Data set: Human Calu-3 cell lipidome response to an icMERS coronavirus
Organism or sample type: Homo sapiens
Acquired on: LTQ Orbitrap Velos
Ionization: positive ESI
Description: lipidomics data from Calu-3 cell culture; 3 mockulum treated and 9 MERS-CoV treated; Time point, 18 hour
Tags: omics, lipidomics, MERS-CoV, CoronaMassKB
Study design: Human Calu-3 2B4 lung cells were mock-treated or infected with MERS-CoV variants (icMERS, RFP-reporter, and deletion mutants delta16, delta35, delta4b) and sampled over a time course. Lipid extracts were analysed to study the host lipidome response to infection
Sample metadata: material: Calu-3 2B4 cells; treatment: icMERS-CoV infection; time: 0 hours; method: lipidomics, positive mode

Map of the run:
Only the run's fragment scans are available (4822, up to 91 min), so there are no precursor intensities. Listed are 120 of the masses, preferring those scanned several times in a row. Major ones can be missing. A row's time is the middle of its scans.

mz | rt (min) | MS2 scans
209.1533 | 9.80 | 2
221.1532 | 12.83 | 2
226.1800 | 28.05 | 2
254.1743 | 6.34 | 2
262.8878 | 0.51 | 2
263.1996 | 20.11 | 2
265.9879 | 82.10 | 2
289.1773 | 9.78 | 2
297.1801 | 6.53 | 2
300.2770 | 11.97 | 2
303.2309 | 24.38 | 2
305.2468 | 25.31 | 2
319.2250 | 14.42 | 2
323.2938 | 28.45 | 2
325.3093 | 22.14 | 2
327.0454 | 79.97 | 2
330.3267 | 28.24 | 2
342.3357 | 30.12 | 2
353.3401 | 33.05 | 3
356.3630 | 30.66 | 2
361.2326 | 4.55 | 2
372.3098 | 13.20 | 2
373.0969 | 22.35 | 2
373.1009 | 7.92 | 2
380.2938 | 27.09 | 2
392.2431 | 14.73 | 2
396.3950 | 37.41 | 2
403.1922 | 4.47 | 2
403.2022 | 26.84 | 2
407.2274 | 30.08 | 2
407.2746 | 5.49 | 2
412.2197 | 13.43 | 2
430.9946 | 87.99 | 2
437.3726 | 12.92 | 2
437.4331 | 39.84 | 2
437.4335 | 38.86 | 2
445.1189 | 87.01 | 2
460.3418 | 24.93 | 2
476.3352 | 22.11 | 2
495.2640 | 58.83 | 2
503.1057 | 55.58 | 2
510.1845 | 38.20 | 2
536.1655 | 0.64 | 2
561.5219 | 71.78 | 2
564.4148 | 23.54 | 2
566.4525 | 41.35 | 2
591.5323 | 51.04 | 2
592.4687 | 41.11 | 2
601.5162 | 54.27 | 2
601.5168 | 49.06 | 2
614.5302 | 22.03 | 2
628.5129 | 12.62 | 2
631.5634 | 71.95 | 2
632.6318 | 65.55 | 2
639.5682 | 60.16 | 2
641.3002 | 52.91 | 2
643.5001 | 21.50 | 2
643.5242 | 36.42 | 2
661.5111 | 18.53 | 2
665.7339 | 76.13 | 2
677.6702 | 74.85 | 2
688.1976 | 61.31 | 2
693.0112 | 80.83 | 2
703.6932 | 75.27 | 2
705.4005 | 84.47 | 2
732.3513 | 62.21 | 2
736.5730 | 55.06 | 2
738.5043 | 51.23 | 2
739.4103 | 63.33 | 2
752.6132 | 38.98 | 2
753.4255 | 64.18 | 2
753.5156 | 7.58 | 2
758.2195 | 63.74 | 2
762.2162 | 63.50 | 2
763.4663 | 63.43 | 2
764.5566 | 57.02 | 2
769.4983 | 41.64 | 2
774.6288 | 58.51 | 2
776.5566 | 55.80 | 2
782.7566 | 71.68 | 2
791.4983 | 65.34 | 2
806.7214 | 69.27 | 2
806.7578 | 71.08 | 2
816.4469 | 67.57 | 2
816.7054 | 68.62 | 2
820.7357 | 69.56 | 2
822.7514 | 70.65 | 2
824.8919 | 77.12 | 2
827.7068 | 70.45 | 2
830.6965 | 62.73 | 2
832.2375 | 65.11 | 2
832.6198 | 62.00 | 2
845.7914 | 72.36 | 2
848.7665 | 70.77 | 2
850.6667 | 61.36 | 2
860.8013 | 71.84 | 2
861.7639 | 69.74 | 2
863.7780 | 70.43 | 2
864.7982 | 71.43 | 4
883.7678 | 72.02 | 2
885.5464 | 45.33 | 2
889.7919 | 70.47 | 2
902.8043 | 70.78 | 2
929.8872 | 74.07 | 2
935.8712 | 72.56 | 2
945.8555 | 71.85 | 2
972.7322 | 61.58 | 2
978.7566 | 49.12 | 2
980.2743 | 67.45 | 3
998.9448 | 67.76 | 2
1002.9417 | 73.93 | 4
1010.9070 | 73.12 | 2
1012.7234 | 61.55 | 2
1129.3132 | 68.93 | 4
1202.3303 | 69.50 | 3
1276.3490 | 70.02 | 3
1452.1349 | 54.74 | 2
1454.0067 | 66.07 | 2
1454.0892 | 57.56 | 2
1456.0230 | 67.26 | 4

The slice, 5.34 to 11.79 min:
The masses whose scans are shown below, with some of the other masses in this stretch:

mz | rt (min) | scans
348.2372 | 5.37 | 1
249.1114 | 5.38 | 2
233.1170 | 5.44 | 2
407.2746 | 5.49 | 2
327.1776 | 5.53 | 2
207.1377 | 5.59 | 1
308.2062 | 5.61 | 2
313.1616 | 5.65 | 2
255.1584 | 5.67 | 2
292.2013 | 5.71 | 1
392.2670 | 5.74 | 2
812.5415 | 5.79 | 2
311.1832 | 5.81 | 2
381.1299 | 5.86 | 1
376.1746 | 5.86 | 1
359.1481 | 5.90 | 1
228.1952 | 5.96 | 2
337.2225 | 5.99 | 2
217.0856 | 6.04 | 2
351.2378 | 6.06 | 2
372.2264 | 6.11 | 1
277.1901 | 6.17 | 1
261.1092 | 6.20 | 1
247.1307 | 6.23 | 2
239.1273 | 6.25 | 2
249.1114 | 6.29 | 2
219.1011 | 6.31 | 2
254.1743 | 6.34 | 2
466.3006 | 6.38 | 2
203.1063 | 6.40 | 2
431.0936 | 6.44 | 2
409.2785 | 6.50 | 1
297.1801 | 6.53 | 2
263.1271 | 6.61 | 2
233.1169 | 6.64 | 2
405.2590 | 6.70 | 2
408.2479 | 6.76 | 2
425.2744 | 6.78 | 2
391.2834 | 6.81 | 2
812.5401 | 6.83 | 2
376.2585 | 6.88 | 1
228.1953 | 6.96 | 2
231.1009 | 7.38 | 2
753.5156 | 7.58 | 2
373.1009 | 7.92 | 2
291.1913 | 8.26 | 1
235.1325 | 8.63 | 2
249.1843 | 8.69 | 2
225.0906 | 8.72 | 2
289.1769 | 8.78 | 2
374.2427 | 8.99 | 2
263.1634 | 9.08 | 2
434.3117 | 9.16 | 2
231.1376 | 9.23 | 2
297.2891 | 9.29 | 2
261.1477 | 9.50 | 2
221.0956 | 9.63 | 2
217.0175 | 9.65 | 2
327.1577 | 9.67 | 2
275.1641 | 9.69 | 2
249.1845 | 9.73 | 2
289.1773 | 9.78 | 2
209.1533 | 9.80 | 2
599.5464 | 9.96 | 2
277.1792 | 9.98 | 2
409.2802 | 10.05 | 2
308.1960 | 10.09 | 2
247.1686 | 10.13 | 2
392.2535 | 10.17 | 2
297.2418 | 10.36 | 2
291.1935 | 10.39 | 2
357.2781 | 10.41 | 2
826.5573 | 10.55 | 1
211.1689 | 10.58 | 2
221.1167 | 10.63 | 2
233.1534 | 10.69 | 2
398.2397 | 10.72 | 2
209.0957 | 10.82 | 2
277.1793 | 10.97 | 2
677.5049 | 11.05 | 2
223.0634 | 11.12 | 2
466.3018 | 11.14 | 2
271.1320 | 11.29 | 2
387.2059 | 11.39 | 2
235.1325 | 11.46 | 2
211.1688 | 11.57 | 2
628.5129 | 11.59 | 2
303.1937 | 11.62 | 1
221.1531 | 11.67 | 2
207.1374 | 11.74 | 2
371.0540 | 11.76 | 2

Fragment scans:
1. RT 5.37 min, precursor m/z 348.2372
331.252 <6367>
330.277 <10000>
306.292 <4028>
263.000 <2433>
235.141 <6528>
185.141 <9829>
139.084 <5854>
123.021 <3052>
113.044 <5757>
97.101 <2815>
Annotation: Small ions: 97.101 C7H13+.

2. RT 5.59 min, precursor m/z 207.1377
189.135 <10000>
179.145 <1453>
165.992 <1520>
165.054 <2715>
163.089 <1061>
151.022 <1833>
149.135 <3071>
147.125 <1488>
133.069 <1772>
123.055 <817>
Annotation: Best ion formula, uncertain: C13H19O2+. This scan alone may not settle the call. Some main peaks are unassigned, so the spectrum may be mixed.

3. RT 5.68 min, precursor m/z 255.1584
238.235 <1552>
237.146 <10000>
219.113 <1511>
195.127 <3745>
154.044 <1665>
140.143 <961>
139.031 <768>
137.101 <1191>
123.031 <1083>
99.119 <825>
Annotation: Best ion formula, uncertain: C14H23O4+. This scan alone may not settle the call. Some main peaks are unassigned, so the spectrum may be mixed.

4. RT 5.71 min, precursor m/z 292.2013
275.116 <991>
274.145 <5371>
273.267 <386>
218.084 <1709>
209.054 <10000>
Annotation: Best ion formula, uncertain: C16H26N3O2+. This scan alone may not settle the call. Some main peaks are unassigned, so the spectrum may be mixed.

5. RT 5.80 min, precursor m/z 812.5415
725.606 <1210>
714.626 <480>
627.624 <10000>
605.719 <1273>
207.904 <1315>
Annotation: Best ion formula, uncertain: C44H79NO10P+. This ion alone may not settle the call. Some main peaks are unassigned, so the spectrum may be mixed.

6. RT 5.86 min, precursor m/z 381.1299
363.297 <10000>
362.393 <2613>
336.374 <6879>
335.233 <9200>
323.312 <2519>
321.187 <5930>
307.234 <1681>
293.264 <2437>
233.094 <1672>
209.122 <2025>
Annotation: Best ion formula, uncertain: C20H22NaO6+.

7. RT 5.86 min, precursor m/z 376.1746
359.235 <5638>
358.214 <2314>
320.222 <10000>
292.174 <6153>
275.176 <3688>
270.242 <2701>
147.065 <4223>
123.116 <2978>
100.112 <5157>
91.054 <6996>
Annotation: Best ion formula, uncertain: C20H26NO6+. This scan alone may not settle the call.

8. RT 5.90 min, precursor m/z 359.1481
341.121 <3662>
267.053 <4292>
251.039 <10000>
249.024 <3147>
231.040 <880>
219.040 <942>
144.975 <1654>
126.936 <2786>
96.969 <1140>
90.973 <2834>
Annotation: Best ion formula, uncertain: C20H23O6+. This scan alone may not settle the call. Some main peaks are unassigned, so the spectrum may be mixed.

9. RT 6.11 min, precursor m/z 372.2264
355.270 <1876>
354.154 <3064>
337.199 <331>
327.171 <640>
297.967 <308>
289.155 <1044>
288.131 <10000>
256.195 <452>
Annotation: Ion formula C21H30N3O3+; adduct and structure open. This scan alone may not settle the call. Some main peaks are unassigned, so the spectrum may be mixed.

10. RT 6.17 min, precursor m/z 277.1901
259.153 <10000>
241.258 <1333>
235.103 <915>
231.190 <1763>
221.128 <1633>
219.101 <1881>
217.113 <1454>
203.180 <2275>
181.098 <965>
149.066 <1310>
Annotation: Best ion formula, uncertain: C16H25N2O2+. This scan alone may not settle the call. Some main peaks are unassigned, so the spectrum may be mixed.

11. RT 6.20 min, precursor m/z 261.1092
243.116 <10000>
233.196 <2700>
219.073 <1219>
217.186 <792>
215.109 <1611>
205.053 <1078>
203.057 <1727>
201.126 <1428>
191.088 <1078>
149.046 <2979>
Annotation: Best ion formula, uncertain: C13H18NaO4+. This ion alone may not settle the call. Some main peaks are unassigned, so the spectrum may be mixed.

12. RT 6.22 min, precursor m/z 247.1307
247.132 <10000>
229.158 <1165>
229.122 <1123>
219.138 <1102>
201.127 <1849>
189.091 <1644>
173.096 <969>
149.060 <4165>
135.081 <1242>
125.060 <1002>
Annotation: Best ion formula, uncertain: C15H19O3+.
Annotated peaks: 247.132 C15H19O3+ precursor; 229.122 C15H17O2+ loss of H2O; 219.138 C14H19O2+ loss of CO; 201.127 C14H17O+ loss of CH2O2; 189.091 C12H13O2+ loss of C3H6O; 173.096 C12H13O+ loss of C3H6O2; 149.060 C9H9O2+ loss of C6H10O; 135.081 C9H11O+; 125.060 C7H9O2+

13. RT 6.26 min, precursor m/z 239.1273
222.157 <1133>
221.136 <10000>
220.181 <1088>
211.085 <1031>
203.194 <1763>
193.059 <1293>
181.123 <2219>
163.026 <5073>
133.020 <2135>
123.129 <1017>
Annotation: Ion formula C13H19O4+; adduct and structure open. This scan alone may not settle the call. Some main peaks are unassigned, so the spectrum may be mixed.

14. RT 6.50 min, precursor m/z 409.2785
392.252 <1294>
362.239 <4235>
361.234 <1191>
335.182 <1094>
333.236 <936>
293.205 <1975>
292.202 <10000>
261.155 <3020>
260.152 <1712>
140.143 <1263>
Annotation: Precursor loses NH3 to 392.252. Small ions: 140.143 C9H18N+.

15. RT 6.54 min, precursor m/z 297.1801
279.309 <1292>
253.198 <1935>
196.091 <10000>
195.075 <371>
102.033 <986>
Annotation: Ion formula C15H25N2O4+; adduct and structure open. This scan alone may not settle the call. Some main peaks are unassigned, so the spectrum may be mixed.

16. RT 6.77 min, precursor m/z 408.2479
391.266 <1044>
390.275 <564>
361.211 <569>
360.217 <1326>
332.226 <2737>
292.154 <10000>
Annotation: Formula candidates: C21H34N3O5+ 0.10.

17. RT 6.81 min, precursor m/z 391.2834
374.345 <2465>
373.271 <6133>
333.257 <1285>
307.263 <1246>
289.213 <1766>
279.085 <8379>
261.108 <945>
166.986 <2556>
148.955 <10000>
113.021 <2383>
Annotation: Best ion formula, uncertain: C24H39O4+. Some main peaks are unassigned, so the spectrum may be mixed.

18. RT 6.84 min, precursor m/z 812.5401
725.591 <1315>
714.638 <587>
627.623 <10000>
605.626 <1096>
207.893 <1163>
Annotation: Best ion formula, uncertain: C44H79NO10P+. Some main peaks are unassigned, so the spectrum may be mixed.

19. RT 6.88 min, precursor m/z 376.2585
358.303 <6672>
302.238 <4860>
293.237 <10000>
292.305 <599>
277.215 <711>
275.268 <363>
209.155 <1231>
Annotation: Ion formula C21H34N3O3+; adduct and structure open. This scan alone may not settle the call.

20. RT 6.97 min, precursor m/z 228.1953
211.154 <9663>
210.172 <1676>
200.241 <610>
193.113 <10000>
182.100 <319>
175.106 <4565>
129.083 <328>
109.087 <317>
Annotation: Ion formula C13H26NO2+; adduct and structure open. This scan alone may not settle the call. Some main peaks are unassigned, so the spectrum may be mixed.

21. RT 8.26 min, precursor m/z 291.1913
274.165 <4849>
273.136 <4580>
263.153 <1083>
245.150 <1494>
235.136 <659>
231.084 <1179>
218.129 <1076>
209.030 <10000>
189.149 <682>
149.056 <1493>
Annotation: Precursor loses NH3 to 274.165, C2H6O to 245.150.

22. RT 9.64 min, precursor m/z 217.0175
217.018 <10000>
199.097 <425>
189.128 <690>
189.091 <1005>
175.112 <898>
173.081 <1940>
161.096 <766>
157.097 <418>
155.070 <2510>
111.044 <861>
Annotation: Small ions: 111.044 C6H7O2+.

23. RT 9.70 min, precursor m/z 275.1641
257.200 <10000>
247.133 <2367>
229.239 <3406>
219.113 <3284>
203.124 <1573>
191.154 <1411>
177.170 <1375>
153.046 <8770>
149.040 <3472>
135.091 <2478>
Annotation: Ion formula C17H23O3+; adduct and structure open. This scan alone may not settle the call. Some main peaks are unassigned, so the spectrum may be mixed.

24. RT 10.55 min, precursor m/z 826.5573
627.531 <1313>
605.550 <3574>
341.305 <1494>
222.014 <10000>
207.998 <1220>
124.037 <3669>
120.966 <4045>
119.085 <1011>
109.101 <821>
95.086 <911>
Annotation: Best ion formula, uncertain: C43H82NNaO10P+.
Annotated peaks: 627.531 C39H72NaO4+; 341.305 C21H41O3+; 222.014 C4H10NNaO6P+; 207.998 C3H8NNaO6P+; 124.037 C4H7NNaO2+; 119.085 C9H11+; 109.101 C8H13+; 95.086 C7H11+
Candidates for C43H82NO10P [M+Na]+, with the chance of each: 0.07 CCCCCCCCC=CCCCCCCCC(=O)OC(COC(=O)CCCCCCCCCCCCCCCCC)COP(=O)(O)OCCNCC(=O)O; 0.06 PT(18:0/18:1(9Z)), CCCCCCCCC=CCCCCCCCC(=O)OC(COC(=O)CCCCCCCCCCCCCCCCC)COP(=O)(O)OC(C)C(N)C(=O)O; 0.87 not listed

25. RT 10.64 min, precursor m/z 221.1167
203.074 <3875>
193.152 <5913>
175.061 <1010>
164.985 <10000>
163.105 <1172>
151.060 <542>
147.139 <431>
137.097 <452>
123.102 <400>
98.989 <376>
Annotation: Ion formula C13H17O3+; adduct and structure open. This scan alone may not settle the call. Some main peaks are unassigned, so the spectrum may be mixed.

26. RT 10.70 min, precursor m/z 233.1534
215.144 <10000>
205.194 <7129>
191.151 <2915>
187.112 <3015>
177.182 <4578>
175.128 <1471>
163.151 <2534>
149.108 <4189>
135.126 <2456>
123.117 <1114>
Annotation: Best ion formula, uncertain: C15H21O2+. Some main peaks are unassigned, so the spectrum may be mixed.

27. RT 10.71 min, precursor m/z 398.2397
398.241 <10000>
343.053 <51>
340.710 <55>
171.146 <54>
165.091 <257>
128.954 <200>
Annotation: Best ion formula, uncertain: C21H33N3NaO3+. This ion alone may not settle the call.

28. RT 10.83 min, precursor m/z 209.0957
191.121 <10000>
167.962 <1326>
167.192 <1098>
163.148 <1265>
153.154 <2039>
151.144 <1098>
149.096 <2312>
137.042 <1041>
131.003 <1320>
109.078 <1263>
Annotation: Ion formula C15H13O+; adduct and structure open. This scan alone may not settle the call. Some main peaks are unassigned, so the spectrum may be mixed.

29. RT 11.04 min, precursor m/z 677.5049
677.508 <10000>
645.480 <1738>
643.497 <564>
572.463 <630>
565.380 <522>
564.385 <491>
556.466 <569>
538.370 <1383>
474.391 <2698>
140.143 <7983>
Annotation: Precursor loses CH4O to 645.480. Small ions: 140.143 C9H18N+.

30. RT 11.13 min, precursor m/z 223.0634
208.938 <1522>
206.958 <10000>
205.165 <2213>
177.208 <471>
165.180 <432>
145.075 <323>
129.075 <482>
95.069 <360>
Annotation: Likely siloxane background ion. This scan alone may not settle the call.

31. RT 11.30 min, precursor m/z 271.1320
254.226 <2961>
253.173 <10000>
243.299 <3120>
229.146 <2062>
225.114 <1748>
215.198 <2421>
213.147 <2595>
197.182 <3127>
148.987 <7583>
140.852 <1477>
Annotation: Ion formula C17H19O3+; adduct and structure open. This scan alone may not settle the call. Some main peaks are unassigned, so the spectrum may be mixed.

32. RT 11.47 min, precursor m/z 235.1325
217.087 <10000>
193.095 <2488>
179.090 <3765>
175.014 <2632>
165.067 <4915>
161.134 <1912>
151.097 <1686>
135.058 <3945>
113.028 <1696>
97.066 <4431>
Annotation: Ion formula C14H19O3+; adduct and structure open. This scan alone may not settle the call. Some main peaks are unassigned, so the spectrum may be mixed.

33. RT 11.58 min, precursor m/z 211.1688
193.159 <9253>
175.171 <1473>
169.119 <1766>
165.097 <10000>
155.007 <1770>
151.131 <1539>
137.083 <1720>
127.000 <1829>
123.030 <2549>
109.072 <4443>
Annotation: Best ion formula, uncertain: C13H23O2+. Some main peaks are unassigned, so the spectrum may be mixed.

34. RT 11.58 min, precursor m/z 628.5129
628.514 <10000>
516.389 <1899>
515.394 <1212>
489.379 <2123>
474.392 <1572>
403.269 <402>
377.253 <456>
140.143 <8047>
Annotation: Formula candidates: C36H70NO7+ 0.82. Assuming C36H70NO7+: peaks explained: 516.389 C28H54NO7+, 515.394 C29H55O7+, 489.379 C27H53O7+, 403.269 C21H39O7+, 377.253 C19H37O7+, 140.143 C9H18N+.

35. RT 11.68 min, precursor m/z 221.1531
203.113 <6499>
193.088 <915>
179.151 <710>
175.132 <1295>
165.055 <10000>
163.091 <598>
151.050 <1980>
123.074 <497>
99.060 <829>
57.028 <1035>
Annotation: Ion formula C14H21O2+; adduct and structure open. This scan alone may not settle the call. Some main peaks are unassigned, so the spectrum may be mixed.

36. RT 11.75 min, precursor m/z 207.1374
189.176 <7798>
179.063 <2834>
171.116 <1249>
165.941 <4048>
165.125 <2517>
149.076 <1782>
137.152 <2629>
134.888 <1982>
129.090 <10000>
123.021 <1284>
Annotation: Best ion formula, uncertain: C13H19O2+. Some main peaks are unassigned, so the spectrum may be mixed.

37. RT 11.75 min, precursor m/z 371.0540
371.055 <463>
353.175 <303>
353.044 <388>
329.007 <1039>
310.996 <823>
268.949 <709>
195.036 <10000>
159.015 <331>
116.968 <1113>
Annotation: Likely metal adduct ion. This scan alone may not settle the call.

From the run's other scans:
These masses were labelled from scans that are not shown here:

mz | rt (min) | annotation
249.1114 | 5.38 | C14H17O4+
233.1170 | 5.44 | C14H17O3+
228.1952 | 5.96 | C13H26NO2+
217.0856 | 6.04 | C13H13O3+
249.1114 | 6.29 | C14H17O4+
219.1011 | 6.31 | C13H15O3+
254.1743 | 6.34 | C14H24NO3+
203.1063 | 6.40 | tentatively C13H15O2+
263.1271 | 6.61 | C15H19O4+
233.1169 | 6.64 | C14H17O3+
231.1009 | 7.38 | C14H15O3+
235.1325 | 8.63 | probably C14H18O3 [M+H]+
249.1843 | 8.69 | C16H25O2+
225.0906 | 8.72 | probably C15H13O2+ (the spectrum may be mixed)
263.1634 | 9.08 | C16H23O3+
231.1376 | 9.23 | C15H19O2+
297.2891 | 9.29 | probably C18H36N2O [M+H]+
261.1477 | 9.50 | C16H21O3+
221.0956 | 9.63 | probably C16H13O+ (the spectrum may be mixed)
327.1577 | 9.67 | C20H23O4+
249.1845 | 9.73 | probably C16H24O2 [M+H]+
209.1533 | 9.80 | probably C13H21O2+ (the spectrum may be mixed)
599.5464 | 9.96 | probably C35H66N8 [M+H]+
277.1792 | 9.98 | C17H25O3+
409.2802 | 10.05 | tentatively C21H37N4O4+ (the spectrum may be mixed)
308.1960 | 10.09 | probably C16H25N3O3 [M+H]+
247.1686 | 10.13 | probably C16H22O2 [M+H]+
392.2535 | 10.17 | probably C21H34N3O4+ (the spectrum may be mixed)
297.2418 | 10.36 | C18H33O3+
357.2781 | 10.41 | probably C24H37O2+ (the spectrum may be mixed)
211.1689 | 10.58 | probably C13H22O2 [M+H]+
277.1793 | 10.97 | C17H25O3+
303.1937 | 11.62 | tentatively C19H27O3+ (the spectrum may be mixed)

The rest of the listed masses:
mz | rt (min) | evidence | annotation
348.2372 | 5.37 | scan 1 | unlabelled
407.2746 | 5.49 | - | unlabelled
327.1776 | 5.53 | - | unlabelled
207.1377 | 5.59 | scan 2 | tentatively C13H19O2+ (the spectrum may be mixed)
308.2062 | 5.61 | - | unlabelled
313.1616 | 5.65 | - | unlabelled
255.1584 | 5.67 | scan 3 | tentatively C14H23O4+ (the spectrum may be mixed)
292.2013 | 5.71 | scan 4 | tentatively C16H26N3O2+ (the spectrum may be mixed)
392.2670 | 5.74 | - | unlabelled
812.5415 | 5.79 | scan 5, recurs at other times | tentatively C44H79NO10P+ (the spectrum may be mixed) (perhaps background, or a peak's tail)
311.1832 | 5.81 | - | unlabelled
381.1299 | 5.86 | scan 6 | tentatively C20H22NaO6+
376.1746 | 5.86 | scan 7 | tentatively C20H26NO6+
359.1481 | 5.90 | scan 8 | tentatively C20H23O6+ (the spectrum may be mixed)
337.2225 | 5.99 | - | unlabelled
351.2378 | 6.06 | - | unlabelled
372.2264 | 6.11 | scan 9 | probably C21H30N3O3+ (the spectrum may be mixed)
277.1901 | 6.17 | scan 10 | tentatively C16H25N2O2+ (the spectrum may be mixed)
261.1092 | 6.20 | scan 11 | tentatively C13H18NaO4+ (the spectrum may be mixed)
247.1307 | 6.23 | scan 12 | tentatively C15H19O3+
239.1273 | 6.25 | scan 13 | probably C13H19O4+ (the spectrum may be mixed)
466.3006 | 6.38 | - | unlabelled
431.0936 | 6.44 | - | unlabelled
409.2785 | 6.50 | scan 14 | unlabelled
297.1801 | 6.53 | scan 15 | probably C15H25N2O4+ (the spectrum may be mixed)
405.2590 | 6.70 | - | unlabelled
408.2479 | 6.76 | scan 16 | unlabelled
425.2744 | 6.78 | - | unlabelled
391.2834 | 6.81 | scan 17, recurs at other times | tentatively C24H39O4+ (the spectrum may be mixed) (perhaps background, or a peak's tail)
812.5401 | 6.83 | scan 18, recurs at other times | tentatively C44H79NO10P+ (the spectrum may be mixed) (perhaps background, or a peak's tail)
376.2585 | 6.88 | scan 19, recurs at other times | probably C21H34N3O3+ (perhaps background, or a peak's tail)
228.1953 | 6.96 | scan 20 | probably C13H26NO2+ (the spectrum may be mixed)
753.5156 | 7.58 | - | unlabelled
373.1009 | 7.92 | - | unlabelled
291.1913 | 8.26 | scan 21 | unlabelled
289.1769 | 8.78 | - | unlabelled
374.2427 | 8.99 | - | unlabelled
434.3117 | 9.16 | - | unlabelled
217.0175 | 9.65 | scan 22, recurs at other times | unlabelled (perhaps background, or a peak's tail)
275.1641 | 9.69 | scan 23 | probably C17H23O3+ (the spectrum may be mixed)
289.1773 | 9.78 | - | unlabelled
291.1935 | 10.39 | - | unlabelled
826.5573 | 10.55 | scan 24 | tentatively C43H82NNaO10P+
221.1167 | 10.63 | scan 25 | probably C13H17O3+ (the spectrum may be mixed)
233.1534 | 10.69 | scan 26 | tentatively C15H21O2+ (the spectrum may be mixed)
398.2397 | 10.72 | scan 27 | tentatively C21H33N3NaO3+
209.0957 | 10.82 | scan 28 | probably C15H13O+ (the spectrum may be mixed)
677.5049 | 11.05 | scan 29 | unlabelled
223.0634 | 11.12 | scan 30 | probably a siloxane background ion
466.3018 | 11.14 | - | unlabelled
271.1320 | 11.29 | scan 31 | probably C17H19O3+ (the spectrum may be mixed)
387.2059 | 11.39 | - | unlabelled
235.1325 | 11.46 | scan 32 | probably C14H19O3+ (the spectrum may be mixed)
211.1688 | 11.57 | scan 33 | tentatively C13H23O2+ (the spectrum may be mixed)
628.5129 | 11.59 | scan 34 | unlabelled
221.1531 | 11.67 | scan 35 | probably C14H21O2+ (the spectrum may be mixed)
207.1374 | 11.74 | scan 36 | tentatively C13H19O2+ (the spectrum may be mixed)
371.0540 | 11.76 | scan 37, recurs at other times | probably a metal adduct ion (perhaps background, or a peak's tail)